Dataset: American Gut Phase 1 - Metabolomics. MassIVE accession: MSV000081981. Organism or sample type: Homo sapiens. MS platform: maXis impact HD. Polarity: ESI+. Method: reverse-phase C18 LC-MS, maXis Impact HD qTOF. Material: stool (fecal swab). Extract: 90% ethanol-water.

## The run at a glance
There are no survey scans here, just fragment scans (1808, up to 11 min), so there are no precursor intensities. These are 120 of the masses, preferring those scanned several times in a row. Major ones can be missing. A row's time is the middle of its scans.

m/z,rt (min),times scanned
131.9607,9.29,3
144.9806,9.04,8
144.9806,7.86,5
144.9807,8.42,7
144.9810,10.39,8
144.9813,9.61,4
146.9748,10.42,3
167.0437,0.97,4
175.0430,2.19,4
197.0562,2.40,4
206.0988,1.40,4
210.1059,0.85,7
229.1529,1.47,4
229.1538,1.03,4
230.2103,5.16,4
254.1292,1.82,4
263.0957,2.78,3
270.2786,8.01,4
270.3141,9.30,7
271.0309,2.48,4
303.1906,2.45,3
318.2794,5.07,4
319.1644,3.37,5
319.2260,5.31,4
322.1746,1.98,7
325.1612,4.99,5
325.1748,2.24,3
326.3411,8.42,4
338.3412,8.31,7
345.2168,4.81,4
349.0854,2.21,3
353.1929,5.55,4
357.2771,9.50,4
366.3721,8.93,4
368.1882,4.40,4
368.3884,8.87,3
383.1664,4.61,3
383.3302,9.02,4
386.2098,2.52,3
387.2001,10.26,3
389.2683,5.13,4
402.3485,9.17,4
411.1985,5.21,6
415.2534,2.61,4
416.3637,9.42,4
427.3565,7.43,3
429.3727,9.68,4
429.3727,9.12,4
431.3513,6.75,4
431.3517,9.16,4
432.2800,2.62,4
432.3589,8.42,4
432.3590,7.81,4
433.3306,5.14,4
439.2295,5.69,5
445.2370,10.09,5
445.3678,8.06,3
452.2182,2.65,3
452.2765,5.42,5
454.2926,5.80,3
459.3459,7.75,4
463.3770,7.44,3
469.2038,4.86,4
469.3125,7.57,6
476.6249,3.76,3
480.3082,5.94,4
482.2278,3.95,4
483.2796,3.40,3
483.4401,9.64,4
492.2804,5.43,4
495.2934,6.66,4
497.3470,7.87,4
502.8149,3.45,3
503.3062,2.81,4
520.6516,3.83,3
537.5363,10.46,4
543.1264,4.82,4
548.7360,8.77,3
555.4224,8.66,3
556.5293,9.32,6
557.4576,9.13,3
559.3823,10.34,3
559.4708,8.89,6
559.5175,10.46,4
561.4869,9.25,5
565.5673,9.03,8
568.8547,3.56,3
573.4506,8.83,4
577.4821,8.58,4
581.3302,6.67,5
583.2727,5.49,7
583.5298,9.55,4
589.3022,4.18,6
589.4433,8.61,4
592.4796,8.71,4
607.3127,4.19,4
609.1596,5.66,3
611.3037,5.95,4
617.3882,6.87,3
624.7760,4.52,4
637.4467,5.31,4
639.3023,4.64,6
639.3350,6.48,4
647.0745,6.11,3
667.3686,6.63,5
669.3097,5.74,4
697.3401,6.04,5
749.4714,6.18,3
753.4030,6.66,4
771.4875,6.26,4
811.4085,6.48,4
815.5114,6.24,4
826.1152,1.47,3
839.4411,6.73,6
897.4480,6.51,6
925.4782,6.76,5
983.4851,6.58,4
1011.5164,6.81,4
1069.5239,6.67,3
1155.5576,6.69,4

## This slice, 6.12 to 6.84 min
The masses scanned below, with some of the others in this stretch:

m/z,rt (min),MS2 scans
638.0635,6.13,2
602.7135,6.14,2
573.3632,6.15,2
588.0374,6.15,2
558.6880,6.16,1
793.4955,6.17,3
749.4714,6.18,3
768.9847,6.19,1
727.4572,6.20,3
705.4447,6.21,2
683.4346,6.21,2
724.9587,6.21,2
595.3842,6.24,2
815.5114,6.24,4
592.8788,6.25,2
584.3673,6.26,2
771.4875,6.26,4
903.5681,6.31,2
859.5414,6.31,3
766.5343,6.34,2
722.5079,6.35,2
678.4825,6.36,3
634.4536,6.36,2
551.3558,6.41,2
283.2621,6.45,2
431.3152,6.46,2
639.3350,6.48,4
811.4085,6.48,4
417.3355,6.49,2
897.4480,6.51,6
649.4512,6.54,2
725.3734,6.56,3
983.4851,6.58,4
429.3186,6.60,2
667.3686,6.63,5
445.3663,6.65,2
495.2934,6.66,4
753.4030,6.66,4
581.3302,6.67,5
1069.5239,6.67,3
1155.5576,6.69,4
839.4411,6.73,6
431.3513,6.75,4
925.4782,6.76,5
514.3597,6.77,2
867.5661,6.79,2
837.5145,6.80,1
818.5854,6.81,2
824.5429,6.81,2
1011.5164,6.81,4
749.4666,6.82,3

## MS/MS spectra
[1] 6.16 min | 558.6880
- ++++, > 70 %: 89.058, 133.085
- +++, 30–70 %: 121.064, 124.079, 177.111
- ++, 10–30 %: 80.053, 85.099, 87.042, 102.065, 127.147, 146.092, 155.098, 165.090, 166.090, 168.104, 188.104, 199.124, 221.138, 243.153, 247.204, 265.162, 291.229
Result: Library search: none. No formula scored well. Small ions: 127.147 C9H19+, 102.065 C3H8N3O+.

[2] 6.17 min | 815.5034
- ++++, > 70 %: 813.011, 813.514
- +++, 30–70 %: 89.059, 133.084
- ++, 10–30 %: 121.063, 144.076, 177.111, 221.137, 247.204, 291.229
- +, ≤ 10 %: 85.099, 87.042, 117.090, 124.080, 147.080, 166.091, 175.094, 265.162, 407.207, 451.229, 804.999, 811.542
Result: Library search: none. No formula scored well. Small ions: 144.076 C5H10N3O2+, 89.059 C4H9O2+.

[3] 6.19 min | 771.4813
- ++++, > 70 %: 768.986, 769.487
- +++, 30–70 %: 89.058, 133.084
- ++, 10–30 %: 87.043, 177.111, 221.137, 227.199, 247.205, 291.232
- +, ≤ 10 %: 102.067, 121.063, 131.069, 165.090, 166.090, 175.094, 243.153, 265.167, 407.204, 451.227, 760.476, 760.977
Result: Tentative composition C39H72NaO13+. This scan alone may not settle the call.

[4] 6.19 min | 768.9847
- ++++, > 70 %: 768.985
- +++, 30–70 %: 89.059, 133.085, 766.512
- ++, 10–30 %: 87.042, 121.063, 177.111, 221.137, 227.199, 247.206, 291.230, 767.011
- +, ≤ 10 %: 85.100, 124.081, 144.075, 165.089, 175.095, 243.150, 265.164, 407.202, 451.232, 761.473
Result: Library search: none. No formula scored well. Small ions: 89.059 C4H9O2+.

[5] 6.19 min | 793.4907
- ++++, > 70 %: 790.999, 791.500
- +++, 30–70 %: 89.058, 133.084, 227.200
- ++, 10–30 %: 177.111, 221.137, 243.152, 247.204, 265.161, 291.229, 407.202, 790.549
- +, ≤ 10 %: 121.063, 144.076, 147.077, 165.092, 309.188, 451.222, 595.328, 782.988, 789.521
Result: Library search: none. No formula scored well. Small ions: 165.092 C10H13O2+, 144.076 C5H10N3O2+.

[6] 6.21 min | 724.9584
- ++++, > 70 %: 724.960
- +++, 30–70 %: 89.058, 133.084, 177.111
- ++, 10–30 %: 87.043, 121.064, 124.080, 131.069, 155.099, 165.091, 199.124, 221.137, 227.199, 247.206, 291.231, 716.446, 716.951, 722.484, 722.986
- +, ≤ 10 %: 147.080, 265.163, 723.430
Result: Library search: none. No formula scored well.

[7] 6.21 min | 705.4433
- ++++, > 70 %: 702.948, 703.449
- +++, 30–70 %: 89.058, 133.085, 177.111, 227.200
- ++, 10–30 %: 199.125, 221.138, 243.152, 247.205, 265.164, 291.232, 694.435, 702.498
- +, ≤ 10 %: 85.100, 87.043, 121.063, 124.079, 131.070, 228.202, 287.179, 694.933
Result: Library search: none. No formula scored well. Small ions: 87.043 C4H7O2+, 85.100 C6H13+.

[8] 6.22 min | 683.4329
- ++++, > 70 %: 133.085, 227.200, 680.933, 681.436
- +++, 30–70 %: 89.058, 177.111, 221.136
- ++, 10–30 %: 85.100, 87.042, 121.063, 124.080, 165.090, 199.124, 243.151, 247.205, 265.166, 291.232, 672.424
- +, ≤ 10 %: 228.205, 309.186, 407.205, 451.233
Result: Tentative composition C35H64NaO11+. This scan alone may not settle the call.

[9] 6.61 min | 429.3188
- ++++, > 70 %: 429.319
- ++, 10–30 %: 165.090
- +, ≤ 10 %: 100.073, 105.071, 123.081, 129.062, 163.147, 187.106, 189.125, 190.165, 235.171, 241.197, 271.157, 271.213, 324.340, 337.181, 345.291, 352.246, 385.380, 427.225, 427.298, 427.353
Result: Tentative composition C24H45O6+. This scan alone may not settle the call. Confidence 0.85.
Peak formulas, by exact mass: 105.071 C8H9+; 163.147 C12H19+; 165.090 C10H13O2+; 429.319 C24H45O6+ precursor

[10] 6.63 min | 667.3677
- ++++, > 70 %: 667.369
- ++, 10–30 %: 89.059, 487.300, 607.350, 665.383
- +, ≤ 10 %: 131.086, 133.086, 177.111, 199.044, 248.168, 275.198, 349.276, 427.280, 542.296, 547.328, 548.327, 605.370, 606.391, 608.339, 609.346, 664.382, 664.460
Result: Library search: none. No formula scored well. Small ions: 131.086 C10H11+, 89.059 C4H9O2+.

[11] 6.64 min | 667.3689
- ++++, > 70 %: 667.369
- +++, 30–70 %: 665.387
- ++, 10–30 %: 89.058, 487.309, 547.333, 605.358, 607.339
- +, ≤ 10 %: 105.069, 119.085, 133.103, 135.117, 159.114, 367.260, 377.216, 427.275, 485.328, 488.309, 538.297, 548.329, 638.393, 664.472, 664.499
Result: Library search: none. No formula scored well. Small ions: 135.117 C10H15+, 119.085 C9H11+, 105.069 C8H9+.

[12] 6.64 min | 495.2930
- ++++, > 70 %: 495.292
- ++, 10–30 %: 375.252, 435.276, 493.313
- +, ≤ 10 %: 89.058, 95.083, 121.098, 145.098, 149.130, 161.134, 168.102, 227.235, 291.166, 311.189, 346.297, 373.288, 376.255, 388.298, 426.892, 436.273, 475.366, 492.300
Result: Tentative composition C25H44NaO8+. This scan alone may not settle the call.

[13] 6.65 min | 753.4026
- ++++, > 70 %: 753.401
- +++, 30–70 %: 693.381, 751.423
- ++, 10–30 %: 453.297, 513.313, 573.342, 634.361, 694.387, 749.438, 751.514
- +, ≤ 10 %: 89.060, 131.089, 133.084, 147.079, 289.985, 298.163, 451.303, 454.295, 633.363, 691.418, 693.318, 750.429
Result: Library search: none. No formula scored well. Neutral losses: C2H4O2 to 693.381. Small ions: 89.060 C4H9O2+.

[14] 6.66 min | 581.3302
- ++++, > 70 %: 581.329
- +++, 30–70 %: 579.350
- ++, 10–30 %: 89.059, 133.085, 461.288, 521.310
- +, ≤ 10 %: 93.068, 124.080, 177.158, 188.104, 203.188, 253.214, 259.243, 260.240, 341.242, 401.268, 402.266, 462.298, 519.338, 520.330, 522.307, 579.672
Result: Tentative composition C29H50NaO10+. This scan alone may not settle the call.

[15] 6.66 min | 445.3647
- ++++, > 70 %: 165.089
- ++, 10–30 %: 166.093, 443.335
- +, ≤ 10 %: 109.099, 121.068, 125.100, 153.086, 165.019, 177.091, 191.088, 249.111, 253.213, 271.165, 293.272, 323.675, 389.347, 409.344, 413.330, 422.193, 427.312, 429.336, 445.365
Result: Tentative composition C29H49O3+. This scan alone may not settle the call. Much of the strong signal is not assigned to this ion.

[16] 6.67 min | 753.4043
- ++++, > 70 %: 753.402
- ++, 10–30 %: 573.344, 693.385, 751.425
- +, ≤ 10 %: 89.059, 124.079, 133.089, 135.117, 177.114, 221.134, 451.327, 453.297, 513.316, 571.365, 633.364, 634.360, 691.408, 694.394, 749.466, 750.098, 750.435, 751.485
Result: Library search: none. No formula scored well. Neutral losses: C2H4O2 to 693.385. Small ions: 135.117 C10H15+.

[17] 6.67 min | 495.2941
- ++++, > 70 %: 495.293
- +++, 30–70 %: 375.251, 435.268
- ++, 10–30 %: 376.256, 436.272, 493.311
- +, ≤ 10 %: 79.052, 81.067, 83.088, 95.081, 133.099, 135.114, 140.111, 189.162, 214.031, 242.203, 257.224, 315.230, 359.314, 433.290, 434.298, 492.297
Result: Tentative composition C25H44NaO8+. This scan alone may not settle the call. Confidence 0.82.
Peak formulas, by exact mass: 242.203 C18H26+•; 315.230 C19H32NaO2+; 359.314 C21H43O4+; 433.290 C24H42NaO5+ (loss of CH2O3); 435.268 C23H40NaO6+ (loss of C2H4O2); 495.293 C25H44NaO8+ precursor

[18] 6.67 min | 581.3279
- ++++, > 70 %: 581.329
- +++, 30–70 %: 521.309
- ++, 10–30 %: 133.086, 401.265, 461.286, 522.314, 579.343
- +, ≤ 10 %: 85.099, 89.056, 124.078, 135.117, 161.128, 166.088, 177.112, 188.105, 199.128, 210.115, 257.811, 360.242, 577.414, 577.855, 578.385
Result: Tentative composition C31H49O10+. This scan alone may not settle the call.

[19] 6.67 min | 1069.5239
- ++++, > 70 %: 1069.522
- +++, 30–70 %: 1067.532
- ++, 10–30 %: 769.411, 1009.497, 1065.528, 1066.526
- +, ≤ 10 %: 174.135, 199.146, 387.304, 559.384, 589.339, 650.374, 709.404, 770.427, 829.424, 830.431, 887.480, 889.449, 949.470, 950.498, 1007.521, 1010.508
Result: Tentative composition C51H82NaO22+. This scan alone may not settle the call. Confidence 0.82.
Peak formulas, by exact mass: 387.304 C29H39+; 769.411 C41H62NaO12+; 889.449 C45H70NaO16+; 949.470 C47H74NaO18+; 1007.521 C50H80NaO19+ (loss of CH2O3); 1069.522 C51H82NaO22+ precursor

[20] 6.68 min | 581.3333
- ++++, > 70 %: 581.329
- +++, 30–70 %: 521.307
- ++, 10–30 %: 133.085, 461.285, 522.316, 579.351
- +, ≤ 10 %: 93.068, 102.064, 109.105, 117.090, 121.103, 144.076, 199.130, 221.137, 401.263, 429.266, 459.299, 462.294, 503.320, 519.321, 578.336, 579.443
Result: Tentative composition C31H49O10+. This scan alone may not settle the call.

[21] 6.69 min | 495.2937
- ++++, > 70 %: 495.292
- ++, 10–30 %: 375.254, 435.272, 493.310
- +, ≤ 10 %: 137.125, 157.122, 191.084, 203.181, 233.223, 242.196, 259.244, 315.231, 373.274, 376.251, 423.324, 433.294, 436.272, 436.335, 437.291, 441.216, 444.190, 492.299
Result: Likely formula C25H44O8 ([M+Na]+, ion C25H44NaO8+). This scan alone may not settle the call. Confidence 0.87.
Peak formulas, by exact mass: 157.122 C9H17O2+; 191.084 C15H11+; 315.231 C19H32NaO2+; 373.274 C24H37O3+; 375.254 C23H35O4+; 433.294 C24H42NaO5+ (loss of CH2O3); 435.272 C23H40NaO6+ (loss of C2H4O2); 437.291 C25H41O6+; 495.292 C25H44NaO8+ precursor

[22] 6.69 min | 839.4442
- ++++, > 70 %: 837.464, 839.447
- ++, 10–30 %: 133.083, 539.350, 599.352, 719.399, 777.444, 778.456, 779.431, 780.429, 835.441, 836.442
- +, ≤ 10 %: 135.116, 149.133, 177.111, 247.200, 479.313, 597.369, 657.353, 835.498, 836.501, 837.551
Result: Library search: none. No formula scored well. Small ions: 149.133 C11H17+, 135.116 C10H15+.

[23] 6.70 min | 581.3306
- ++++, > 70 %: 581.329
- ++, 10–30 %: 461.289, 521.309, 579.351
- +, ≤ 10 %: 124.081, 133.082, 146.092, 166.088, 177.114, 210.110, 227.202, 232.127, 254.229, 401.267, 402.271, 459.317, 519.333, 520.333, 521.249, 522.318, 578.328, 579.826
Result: Tentative composition C31H49O10+. This scan alone may not settle the call.

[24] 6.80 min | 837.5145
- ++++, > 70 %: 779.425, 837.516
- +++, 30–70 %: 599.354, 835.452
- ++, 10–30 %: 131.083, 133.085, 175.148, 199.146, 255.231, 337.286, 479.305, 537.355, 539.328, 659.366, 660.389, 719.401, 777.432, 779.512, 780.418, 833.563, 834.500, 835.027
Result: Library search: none. No formula scored well.

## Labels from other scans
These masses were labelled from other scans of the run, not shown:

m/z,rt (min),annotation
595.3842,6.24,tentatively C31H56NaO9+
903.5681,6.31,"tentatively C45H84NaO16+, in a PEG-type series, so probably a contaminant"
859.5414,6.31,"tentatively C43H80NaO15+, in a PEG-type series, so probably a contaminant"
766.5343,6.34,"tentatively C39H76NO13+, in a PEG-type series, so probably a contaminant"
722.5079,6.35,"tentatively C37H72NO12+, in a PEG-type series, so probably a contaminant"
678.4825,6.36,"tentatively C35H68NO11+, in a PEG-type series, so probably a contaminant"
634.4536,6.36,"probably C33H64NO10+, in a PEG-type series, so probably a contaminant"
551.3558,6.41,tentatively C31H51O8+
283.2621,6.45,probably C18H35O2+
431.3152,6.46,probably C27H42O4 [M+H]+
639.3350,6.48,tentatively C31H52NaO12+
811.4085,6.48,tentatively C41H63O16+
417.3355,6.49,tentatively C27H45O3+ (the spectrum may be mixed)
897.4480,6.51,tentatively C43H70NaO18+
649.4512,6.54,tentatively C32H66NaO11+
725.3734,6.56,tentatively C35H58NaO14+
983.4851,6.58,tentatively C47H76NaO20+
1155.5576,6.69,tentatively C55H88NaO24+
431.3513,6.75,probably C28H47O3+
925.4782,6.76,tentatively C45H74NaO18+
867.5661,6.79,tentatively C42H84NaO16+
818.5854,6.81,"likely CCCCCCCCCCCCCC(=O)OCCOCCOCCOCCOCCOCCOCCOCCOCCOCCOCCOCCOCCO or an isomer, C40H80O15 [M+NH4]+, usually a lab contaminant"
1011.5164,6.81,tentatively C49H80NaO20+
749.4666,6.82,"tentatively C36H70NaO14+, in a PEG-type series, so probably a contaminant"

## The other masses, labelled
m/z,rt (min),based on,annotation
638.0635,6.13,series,"likely an ethoxylated polymer, one of a series 44.026 Da apart in neutral mass"
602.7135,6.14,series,"likely an ethoxylated polymer, one of a series 44.026 Da apart in neutral mass"
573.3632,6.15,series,"likely an ethoxylated polymer, one of a series 44.026 Da apart in neutral mass"
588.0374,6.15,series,"likely an ethoxylated polymer, one of a series 44.026 Da apart in neutral mass"
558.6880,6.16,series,"likely an ethoxylated polymer, one of a series 44.026 Da apart in neutral mass"
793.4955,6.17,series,"likely an ethoxylated polymer, one of a series 44.026 Da apart in neutral mass"
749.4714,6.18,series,"likely an ethoxylated polymer, one of a series 44.026 Da apart in neutral mass"
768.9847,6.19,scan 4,unassigned
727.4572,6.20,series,"likely an ethoxylated polymer, one of a series 44.026 Da apart in neutral mass"
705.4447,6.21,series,"likely an ethoxylated polymer, one of a series 44.026 Da apart in neutral mass"
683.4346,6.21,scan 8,"tentatively C35H64NaO11+, in a PEG-type series, so probably a contaminant"
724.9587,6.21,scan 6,unassigned
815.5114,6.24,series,"likely an ethoxylated polymer, one of a series 44.026 Da apart in neutral mass"
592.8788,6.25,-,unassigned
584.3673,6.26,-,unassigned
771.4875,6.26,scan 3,"tentatively C39H72NaO13+, in a PEG-type series, so probably a contaminant"
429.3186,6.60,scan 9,tentatively C24H45O6+
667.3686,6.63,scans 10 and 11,unassigned
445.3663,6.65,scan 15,tentatively C29H49O3+ (the spectrum may be mixed)
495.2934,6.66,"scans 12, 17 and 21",probably C25H44O8 [M+Na]+
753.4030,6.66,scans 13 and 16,unassigned
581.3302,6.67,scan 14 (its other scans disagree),tentatively C29H50NaO10+
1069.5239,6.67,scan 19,tentatively C51H82NaO22+
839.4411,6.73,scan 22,unassigned
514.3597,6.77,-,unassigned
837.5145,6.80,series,"likely an ethoxylated polymer, one of a series 44.026 Da apart in neutral mass"
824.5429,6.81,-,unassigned